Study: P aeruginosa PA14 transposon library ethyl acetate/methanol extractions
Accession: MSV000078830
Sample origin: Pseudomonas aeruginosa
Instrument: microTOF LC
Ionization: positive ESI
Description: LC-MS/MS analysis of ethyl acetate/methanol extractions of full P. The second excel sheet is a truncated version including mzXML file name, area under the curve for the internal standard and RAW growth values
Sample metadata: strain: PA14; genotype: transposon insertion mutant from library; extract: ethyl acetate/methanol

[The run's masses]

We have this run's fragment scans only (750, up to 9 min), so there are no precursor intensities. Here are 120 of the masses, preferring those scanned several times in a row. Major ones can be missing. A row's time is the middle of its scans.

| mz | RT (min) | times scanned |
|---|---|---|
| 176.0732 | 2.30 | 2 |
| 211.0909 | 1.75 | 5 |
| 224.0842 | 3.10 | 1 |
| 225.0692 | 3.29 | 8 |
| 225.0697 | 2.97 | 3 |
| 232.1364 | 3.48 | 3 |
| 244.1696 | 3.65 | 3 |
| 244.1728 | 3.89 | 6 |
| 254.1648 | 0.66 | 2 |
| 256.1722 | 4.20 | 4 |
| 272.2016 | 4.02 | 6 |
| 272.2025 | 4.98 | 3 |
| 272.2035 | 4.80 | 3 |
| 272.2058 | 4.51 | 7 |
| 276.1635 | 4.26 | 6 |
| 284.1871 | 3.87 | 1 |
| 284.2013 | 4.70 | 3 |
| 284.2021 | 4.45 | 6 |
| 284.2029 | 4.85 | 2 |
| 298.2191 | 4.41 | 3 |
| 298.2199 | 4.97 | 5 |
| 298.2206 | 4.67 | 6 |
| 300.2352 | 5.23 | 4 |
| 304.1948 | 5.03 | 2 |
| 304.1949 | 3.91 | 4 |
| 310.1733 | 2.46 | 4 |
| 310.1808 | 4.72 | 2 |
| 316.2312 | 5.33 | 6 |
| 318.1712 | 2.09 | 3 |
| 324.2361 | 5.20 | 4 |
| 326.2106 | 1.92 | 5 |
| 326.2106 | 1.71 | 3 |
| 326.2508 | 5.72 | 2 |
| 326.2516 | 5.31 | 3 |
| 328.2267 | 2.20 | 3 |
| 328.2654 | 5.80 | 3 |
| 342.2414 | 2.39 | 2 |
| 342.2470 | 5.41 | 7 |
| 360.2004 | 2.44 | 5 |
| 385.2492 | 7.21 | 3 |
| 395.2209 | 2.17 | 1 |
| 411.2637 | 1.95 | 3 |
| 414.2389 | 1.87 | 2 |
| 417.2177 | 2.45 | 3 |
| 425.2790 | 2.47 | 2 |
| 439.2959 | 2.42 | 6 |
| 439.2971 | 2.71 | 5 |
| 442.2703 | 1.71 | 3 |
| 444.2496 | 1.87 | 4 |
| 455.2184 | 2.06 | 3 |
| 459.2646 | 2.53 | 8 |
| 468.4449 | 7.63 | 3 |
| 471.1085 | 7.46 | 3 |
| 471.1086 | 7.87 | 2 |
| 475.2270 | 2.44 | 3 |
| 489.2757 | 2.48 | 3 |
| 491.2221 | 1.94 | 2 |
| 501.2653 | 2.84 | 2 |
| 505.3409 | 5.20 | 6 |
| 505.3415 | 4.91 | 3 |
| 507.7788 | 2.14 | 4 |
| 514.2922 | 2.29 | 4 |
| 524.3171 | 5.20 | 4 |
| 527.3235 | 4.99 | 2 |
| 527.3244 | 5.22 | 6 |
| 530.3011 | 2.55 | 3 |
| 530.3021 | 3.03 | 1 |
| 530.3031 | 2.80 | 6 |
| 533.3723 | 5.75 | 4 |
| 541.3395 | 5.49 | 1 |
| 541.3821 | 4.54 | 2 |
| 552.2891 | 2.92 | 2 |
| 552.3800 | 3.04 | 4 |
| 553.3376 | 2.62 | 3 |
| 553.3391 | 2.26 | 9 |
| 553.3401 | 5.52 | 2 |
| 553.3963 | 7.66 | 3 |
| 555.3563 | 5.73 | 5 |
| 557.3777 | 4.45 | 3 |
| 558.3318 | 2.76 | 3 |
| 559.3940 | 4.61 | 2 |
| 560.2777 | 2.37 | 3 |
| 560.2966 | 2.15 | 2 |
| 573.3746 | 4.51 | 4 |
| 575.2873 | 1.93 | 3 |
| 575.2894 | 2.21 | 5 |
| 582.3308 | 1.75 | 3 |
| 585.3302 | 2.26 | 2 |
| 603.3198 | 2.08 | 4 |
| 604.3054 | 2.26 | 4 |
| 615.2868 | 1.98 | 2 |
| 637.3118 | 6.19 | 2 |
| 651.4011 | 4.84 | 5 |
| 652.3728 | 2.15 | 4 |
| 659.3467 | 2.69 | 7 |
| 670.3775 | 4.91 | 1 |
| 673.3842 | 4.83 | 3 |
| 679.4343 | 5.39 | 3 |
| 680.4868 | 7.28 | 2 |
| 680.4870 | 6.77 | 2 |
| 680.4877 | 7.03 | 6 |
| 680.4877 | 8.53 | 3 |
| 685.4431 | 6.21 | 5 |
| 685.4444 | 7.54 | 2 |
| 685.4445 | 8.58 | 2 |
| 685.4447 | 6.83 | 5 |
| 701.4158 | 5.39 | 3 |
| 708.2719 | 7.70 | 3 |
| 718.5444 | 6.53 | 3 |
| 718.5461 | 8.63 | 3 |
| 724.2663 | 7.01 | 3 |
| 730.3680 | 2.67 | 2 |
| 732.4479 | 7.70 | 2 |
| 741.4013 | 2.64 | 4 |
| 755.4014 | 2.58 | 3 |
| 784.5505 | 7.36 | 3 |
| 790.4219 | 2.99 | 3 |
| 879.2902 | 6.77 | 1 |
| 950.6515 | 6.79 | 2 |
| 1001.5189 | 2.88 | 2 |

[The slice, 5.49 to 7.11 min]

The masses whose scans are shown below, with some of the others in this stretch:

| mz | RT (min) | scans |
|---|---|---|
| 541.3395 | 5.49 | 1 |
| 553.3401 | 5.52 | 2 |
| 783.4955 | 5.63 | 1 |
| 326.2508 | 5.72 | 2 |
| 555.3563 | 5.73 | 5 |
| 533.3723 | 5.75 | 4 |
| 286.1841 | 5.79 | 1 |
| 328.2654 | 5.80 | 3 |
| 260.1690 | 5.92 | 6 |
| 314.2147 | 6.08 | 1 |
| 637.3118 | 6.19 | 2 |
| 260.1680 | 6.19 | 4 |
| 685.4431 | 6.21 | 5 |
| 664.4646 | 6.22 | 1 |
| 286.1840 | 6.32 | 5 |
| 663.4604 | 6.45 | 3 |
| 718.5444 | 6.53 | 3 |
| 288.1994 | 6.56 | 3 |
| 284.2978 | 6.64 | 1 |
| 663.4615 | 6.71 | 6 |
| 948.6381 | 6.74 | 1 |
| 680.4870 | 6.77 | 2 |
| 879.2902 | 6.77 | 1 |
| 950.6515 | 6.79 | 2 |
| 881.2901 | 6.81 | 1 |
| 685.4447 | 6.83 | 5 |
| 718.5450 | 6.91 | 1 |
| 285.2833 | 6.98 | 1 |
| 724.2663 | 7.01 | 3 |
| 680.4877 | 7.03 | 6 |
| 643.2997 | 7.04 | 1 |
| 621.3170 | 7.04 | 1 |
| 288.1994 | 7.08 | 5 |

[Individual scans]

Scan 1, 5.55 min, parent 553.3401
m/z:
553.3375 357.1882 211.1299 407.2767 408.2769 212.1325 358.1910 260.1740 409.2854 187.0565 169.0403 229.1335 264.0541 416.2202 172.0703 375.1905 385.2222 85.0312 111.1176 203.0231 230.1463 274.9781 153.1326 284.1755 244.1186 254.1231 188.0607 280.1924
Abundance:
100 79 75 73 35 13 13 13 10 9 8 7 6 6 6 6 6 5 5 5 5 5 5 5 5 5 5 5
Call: Ion C28H50NaO9+, likely [M+Na]+ of C28H50O9; structure open. Class: Fatty Acyls. A better scan would help confirm this.
Chance of each structure for C28H50O9 [M+Na]+: CCCCCCC=CCC(CC(=O)OC(CCCCCCC)CC(=O)O)OC1OC(C)C(O)C(O)C1O, p=0.16 | CCCCCCCC=CC(CC(=O)O)OC(=O)CC(CCCCCCC)OC1OC(C)C(O)C(O)C1O (in silico), p=0.05 | other, p=0.79
Fragment ions: 553.3375 C28H50NaO9+ precursor | 407.2767 C22H40NaO5+ (C6H10O4 lost) | 211.1299 C10H20NaO3+ | 187.0565 C6H12NaO5+ | 111.1176 C8H15+

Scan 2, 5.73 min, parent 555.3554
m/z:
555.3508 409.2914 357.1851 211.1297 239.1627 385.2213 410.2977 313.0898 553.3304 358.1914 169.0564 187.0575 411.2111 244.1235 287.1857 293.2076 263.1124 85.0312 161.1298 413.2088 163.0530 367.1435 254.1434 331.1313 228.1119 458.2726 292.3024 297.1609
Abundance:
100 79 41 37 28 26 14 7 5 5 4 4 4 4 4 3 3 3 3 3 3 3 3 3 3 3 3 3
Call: Tentatively CCCCCCCCCC(CC(=O)O)OC(=O)CC(CCCCCCC)OC1OC(C)C(O)C(O)C1O or a related isomer (C28H52O9, [M+Na]+). Class: Fatty Acyls.
Chance of each structure for C28H52O9 [M+Na]+: CCCCCCCCCC(CC(=O)O)OC(=O)CC(CCCCCCC)OC1OC(C)C(O)C(O)C1O, p=0.41 | CCCCCCCCCC(CC(=O)OC(CCCCCCC)CC(=O)O)OC1OC(C)C(O)C(O)C1O, p=0.14 | other, p=0.45
Fragment ions: 555.3508 C28H52NaO9+ precursor | 409.2914 C22H42NaO5+ (C6H10O4 lost) | 357.1851 C16H30NaO7+ (C12H22O2 lost) | 313.0898 C12H18NaO8+ | 211.1297 C10H20NaO3+ | 187.0575 C6H12NaO5+

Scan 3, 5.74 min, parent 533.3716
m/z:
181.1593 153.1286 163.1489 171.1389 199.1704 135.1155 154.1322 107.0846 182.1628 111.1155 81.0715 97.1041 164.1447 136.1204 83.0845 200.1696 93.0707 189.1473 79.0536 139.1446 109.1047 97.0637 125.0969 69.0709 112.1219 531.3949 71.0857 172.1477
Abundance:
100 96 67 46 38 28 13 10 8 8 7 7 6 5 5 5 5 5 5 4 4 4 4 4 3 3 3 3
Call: Elutes with scan 2, and together they fit one molecule, C28H52O9, as [M+Na]+ there and [M+H]+ here. From this scan alone: Tentatively CCCCCCCCCC(CC(=O)OC(CCCCCCC)CC(=O)O)OC1OC(C)C(O)C(O)C1O or a related isomer (C28H52O9, [M+H]+). Class: Fatty Acyls.
Chance of each structure for C28H52O9 [M+H]+: CCCCCCCCCC(CC(=O)OC(CCCCCCC)CC(=O)O)OC1OC(C)C(O)C(O)C1O, p=0.26 | CCCCCCCCCC(CC(=O)O)OC(=O)CC(CCCCCCC)OC1OC(C)C(O)C(O)C1O, p=0.18 | other, p=0.56
Fragment ions: 199.1704 C12H23O2+ | 189.1473 C10H21O3+ | 181.1593 C12H21O+ | 171.1389 C10H19O2+ | 163.1489 C12H19+ | 153.1286 C10H17O+ | 135.1155 C10H15+ | 111.1155 C8H15+ | 107.0846 C8H11+ | 93.0707 C7H9+ | 83.0845 C6H11+ | 81.0715 C6H9+ | 79.0536 C6H7+

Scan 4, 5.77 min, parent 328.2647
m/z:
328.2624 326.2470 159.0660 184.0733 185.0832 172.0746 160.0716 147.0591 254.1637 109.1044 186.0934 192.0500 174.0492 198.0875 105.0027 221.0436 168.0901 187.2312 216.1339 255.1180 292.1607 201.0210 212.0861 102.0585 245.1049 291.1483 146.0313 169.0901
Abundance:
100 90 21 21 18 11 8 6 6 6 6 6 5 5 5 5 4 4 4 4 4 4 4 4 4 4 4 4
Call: The ion is C22H34NO+.

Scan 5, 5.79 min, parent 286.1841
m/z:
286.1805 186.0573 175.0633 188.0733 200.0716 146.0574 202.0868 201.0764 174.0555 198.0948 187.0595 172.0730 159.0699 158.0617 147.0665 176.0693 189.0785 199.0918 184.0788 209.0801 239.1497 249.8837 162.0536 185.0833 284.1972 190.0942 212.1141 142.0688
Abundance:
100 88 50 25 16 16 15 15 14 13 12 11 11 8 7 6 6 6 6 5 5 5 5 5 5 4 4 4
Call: Probably not a sample metabolite as such: calcium adduct ion, CaC15H29NNa+.

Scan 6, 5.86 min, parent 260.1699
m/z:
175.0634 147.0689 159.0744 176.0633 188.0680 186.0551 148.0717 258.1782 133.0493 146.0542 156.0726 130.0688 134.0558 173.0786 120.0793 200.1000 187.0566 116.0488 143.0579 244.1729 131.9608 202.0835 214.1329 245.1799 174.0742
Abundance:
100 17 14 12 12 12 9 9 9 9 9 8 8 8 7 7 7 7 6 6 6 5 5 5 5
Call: Probably not a sample metabolite as such: calcium adduct ion, CaC15H26N+. A better scan would help confirm this.

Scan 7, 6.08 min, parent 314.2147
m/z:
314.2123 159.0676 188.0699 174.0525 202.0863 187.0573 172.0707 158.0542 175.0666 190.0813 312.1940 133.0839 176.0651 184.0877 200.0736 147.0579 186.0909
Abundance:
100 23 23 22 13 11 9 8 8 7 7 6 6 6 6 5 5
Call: Ion C20H28NO2+, likely [M+H]+ of C20H27NO2; structure open.

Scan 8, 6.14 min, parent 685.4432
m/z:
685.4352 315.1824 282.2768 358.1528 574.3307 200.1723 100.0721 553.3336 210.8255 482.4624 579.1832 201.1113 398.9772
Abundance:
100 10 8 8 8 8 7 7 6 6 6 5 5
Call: Ion formula probably C42H63NaO4P+. Another ion of the same compound would help confirm this.

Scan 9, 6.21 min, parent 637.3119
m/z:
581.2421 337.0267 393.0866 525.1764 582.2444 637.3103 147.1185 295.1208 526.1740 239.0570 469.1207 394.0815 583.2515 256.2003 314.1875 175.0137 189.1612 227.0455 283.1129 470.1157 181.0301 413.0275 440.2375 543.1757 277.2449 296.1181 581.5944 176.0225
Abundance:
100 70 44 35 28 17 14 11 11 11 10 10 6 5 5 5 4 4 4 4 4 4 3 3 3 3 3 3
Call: Ion formula probably C33H51O8P2+.
Chance of each structure for C33H50O8P2 [M+H]+: CC(C)(C)c1ccc(OP2(=O)OCC3(CO2)COP(=O)(Oc2ccc(C(C)(C)C)cc2C(C)(C)C)OC3)c(C(C)(C)C)c1, p=0.47 | other, p=0.53
Fragment ions: 637.3103 C33H51O8P2+ precursor | 583.2515 C29H45O8P2+ (C4H6 lost) | 581.2421 C29H43O8P2+ (C4H8 lost) | 525.1764 C25H35O8P2+ (C8H16 lost) | 469.1207 C21H27O8P2+ (C12H24 lost) | 393.0866 C15H23O8P2+ | 175.0137 C6H8O4P+ | 147.1185 C11H15+

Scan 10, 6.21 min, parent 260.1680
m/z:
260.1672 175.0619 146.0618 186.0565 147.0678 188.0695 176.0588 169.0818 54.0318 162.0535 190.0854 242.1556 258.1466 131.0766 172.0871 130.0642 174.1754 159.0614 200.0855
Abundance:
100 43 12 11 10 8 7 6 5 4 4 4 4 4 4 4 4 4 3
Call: Ion C16H22NO2+, likely [M+H]+ of C16H21NO2; structure open.
Chance of each structure for C16H21NO2 [M+H]+: 2-heptyl-3-hydroxy-4(1H)-Quinolone, CCCCCCCc1nc2ccccc2c(O)c1O, p=0.37 | other, p=0.63
Fragment ions: 260.1672 C16H22NO2+ precursor | 242.1556 C16H20NO+ (H2O lost) | 190.0854 C11H12NO2+ (C5H10 lost) | 188.0695 C11H10NO2+ (C5H12 lost) | 162.0535 C9H8NO2+ (C7H14 lost) | 146.0618 C9H8NO+ (C7H14O lost) | 130.0642 C9H8N+ (C7H14O2 lost)

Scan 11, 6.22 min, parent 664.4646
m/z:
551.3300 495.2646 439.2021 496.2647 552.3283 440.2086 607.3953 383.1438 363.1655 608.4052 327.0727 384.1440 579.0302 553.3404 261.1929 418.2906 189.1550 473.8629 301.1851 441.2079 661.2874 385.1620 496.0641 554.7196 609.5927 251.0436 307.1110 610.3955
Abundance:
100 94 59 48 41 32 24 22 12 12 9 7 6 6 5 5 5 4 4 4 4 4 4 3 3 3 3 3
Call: [M+H]+ of C42H63O4P; best candidate, uncertain: Tris(2,4-di-tert-butylphenyl)phosphate, CC(C)(C)c1ccc(OP(=O)(Oc2ccc(C(C)(C)C)cc2C(C)(C)C)Oc2ccc(C(C)(C)C)cc2C(C)(C)C)c(C(C)(C)C)c1. What was isolated is the M+1 isotope of that ion.

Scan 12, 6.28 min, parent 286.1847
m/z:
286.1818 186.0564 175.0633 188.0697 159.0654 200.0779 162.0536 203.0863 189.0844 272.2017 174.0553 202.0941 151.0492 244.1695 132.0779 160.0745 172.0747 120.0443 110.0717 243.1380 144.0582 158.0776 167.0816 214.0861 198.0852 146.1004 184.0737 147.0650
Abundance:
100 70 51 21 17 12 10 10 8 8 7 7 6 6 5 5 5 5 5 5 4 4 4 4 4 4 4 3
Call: Probably not a sample metabolite as such: calcium adduct ion, CaC15H29NNa+. A better scan would help confirm this.

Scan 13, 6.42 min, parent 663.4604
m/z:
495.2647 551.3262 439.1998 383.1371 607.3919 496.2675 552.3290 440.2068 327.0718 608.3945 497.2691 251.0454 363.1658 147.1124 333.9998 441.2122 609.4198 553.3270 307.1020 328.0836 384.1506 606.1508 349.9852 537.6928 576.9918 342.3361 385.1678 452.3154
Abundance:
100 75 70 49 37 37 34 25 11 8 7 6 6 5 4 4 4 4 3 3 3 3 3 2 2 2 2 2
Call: [M+H]+ of C42H63O4P; best candidate, uncertain: Tris(2,4-di-tert-butylphenyl)phosphate, CC(C)(C)c1ccc(OP(=O)(Oc2ccc(C(C)(C)C)cc2C(C)(C)C)Oc2ccc(C(C)(C)C)cc2C(C)(C)C)c(C(C)(C)C)c1. A better scan would help confirm this.
Chance of each structure for C42H63O4P [M+H]+: Tris(2,4-di-tert-butylphenyl)phosphate, CC(C)(C)c1ccc(OP(=O)(Oc2ccc(C(C)(C)C)cc2C(C)(C)C)Oc2ccc(C(C)(C)C)cc2C(C)(C)C)c(C(C)(C)C)c1, p=0.62 | tris(2,5-ditert-butylphenyl) phosphate, CC(C)(C)c1ccc(C(C)(C)C)c(OP(=O)(Oc2cc(C(C)(C)C)ccc2C(C)(C)C)Oc2cc(C(C)(C)C)ccc2C(C)(C)C)c1, p=0.03 | tris(2,6-ditert-butylphenyl) phosphate, CC(C)(C)c1cccc(C(C)(C)C)c1OP(=O)(Oc1c(C(C)(C)C)cccc1C(C)(C)C)Oc1c(C(C)(C)C)cccc1C(C)(C)C, p=0.03 | other, p=0.32
Fragment ions: 607.3919 C38H56O4P+ (C4H8 lost) | 551.3262 C34H48O4P+ (C8H16 lost) | 495.2647 C30H40O4P+ (C12H24 lost) | 439.1998 C26H32O4P+ | 383.1371 C22H24O4P+ | 251.0454 C12H12O4P+

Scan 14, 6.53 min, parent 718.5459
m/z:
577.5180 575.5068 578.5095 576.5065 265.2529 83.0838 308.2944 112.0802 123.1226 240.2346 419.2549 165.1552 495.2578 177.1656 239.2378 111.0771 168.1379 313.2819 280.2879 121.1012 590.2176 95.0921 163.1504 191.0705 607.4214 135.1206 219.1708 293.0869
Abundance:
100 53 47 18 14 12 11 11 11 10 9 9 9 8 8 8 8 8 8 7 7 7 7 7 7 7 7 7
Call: Ion formula probably C39H77NO8P+. A better scan would help confirm this.
Fragment ions: 577.5180 C37H69O4+ (C2H8NO4P lost) | 576.5065 C33H71NO4P+ (C6H6O4 lost) | 575.5068 C37H67O4+ | 419.2549 C21H40O6P+ | 308.2944 C20H38NO+ | 265.2529 C18H33O+ | 240.2346 C15H30NO+ | 239.2378 C16H31O+ | 191.0705 C11H11O3+ | 177.1656 C13H21+ | 168.1379 C10H18NO+ | 121.1012 C9H13+ | 83.0838 C6H11+

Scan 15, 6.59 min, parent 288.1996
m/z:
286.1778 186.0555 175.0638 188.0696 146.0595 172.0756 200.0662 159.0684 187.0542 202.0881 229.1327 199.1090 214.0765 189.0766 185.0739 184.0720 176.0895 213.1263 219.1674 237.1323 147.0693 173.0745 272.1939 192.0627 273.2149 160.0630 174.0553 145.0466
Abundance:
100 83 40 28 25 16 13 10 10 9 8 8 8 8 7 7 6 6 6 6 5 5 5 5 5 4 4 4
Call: Probably not a sample metabolite as such: calcium adduct ion, CaC17H30N+.

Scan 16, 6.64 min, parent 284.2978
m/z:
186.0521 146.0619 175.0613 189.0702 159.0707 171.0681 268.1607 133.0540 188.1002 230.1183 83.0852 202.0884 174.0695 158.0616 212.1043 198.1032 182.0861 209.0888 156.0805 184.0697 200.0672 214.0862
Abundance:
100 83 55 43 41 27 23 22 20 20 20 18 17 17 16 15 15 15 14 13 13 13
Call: Ion formula probably C18H38NO+. A better scan would help confirm this. Some main peaks are unassigned, so the spectrum may be mixed.

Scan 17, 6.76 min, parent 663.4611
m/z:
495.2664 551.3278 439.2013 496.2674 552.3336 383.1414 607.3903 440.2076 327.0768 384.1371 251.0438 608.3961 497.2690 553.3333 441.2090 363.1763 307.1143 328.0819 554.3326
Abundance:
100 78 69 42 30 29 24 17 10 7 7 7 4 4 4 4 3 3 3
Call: [M+H]+ of C42H63O4P, probably Tris(2,4-di-tert-butylphenyl)phosphate, CC(C)(C)c1ccc(OP(=O)(Oc2ccc(C(C)(C)C)cc2C(C)(C)C)Oc2ccc(C(C)(C)C)cc2C(C)(C)C)c(C(C)(C)C)c1. Class: Organic phosphoric acids and derivatives.
Chance of each structure for C42H63O4P [M+H]+: Tris(2,4-di-tert-butylphenyl)phosphate, CC(C)(C)c1ccc(OP(=O)(Oc2ccc(C(C)(C)C)cc2C(C)(C)C)Oc2ccc(C(C)(C)C)cc2C(C)(C)C)c(C(C)(C)C)c1, p=0.84 | other, p=0.16
Fragment ions: 607.3903 C38H56O4P+ (C4H8 lost) | 551.3278 C34H48O4P+ (C8H16 lost) | 495.2664 C30H40O4P+ (C12H24 lost) | 439.2013 C26H32O4P+ | 383.1414 C22H24O4P+ | 251.0438 C12H12O4P+

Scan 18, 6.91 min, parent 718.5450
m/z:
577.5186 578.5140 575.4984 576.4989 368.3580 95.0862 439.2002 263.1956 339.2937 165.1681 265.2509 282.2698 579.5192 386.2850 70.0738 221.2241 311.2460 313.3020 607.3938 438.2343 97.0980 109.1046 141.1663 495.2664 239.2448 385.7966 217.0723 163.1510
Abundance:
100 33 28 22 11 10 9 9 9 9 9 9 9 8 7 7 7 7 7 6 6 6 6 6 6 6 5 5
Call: Ion C39H77NO8P+, likely [M+H]+ of C39H76NO8P; structure open. Class: Glycerophospholipids.
Fragment ions: 578.5140 C36H68NO4+ (C3H9O4P lost) | 577.5186 C37H69O4+ (C2H8NO4P lost) | 576.4989 C36H66NO4+ | 265.2509 C18H33O+ | 221.2241 C16H29+ | 95.0862 C7H11+

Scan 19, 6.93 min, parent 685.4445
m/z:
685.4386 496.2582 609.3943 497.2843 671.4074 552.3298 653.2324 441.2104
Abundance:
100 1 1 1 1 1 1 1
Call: Ion formula probably C42H63NaO4P+. Another ion of the same compound would help confirm this.

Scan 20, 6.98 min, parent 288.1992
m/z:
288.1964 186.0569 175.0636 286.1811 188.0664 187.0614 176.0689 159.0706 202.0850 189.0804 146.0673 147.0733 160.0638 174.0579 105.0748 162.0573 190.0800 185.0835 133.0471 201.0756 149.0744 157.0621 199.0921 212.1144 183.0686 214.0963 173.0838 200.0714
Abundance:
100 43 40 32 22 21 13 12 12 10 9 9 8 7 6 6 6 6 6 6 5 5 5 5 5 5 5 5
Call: Probably not a sample metabolite as such: magnesium adduct ion, MgC14H29N2ONa+.

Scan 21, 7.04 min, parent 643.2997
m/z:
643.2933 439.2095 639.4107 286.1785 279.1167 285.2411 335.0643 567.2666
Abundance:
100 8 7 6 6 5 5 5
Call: Ion formula probably C33H50NaO7P2+. Another ion of the same compound would help confirm this.

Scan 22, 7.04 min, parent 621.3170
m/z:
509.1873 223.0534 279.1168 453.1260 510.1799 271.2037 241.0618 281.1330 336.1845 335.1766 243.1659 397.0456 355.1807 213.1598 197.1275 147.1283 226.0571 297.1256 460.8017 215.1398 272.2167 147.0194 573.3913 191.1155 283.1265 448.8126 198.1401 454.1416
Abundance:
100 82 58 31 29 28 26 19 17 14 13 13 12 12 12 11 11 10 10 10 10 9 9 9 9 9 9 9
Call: Ion C33H51O7P2+, likely [M+H]+ of C33H50O7P2; structure open. A better scan would help confirm this.
Chance of each structure for C33H50O7P2 [M+H]+: CC(C)(C)c1ccc(OP2OCC3(CO2)COP(=O)(Oc2ccc(C(C)(C)C)cc2C(C)(C)C)OC3)c(C(C)(C)C)c1, p=0.10 | other, p=0.90
Fragment ions: 509.1873 C25H35O7P2+ (C8H16 lost) | 453.1260 C21H27O7P2+ (C12H24 lost) | 271.2037 C19H27O+ | 241.0618 C11H14O4P+ | 147.0194 C5H8O3P+

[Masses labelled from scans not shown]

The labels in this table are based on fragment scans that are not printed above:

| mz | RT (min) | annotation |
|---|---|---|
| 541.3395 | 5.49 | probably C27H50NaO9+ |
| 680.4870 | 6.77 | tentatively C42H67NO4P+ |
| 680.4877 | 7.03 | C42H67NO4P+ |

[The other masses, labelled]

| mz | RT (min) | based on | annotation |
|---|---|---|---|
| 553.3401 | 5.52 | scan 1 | probably C28H50O9 [M+Na]+ |
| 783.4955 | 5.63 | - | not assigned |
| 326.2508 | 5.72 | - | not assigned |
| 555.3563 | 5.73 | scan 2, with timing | tentatively CCCCCCCCCC(CC(=O)O)OC(=O)CC(CCCCCCC)OC1OC(C)C(O)C(O)C1O or an isomer, C28H52O9 [M+Na]+, though it may just be [M+Na]+ of the molecule that gives 533.3723 (C28H52O9) |
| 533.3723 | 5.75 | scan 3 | tentatively CCCCCCCCCC(CC(=O)OC(CCCCCCC)CC(=O)O)OC1OC(C)C(O)C(O)C1O or an isomer, C28H52O9 [M+H]+ |
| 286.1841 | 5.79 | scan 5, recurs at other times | probably a calcium adduct ion (perhaps background, or a peak's tail) |
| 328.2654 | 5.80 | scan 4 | probably C22H34NO+ |
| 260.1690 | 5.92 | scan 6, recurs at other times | probably a calcium adduct ion (perhaps background, or a peak's tail) |
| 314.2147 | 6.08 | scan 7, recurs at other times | probably C20H27NO2 [M+H]+ (perhaps background, or a peak's tail) |
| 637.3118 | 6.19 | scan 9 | tentatively C33H51O8P2+ |
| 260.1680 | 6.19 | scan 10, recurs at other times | probably C16H21NO2 [M+H]+ (perhaps background, or a peak's tail) |
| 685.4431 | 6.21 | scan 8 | tentatively C42H63NaO4P+ |
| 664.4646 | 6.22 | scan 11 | perhaps an isotope peak of C42H64O4P+ |
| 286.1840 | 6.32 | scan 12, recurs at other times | probably a calcium adduct ion (perhaps background, or a peak's tail) |
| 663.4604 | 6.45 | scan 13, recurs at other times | tentatively Tris(2,4-di-tert-butylphenyl)phosphate, C42H63O4P [M+H]+, usually a lab contaminant (perhaps background, or a peak's tail) |
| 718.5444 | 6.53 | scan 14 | tentatively C39H77NO8P+ |
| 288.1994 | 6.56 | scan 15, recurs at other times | probably a calcium adduct ion (perhaps background, or a peak's tail) |
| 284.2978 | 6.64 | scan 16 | tentatively C18H38NO+ (the spectrum may be mixed) |
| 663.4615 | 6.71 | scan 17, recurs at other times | likely Tris(2,4-di-tert-butylphenyl)phosphate, C42H63O4P [M+H]+, usually a lab contaminant (perhaps background, or a peak's tail) |
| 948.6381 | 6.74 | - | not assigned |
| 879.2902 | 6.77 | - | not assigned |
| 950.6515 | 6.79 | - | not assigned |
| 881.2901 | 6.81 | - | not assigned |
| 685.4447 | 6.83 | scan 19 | tentatively C42H63NaO4P+ |
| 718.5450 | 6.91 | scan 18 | probably C39H76NO8P [M+H]+ |
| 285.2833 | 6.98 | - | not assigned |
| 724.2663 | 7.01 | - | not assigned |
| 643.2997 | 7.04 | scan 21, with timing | probably [M+Na]+ of the molecule that gives 621.3170 (C33H50O7P2) |
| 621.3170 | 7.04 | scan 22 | probably C33H50O7P2 [M+H]+ |
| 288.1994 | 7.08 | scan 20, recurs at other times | probably a magnesium adduct ion (perhaps background, or a peak's tail) |

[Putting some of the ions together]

- At 7.04 min, 2 masses probably come from one molecule, C33H50O7P2: 621.3170 [M+H]+ and 643.2997 [M+Na]+.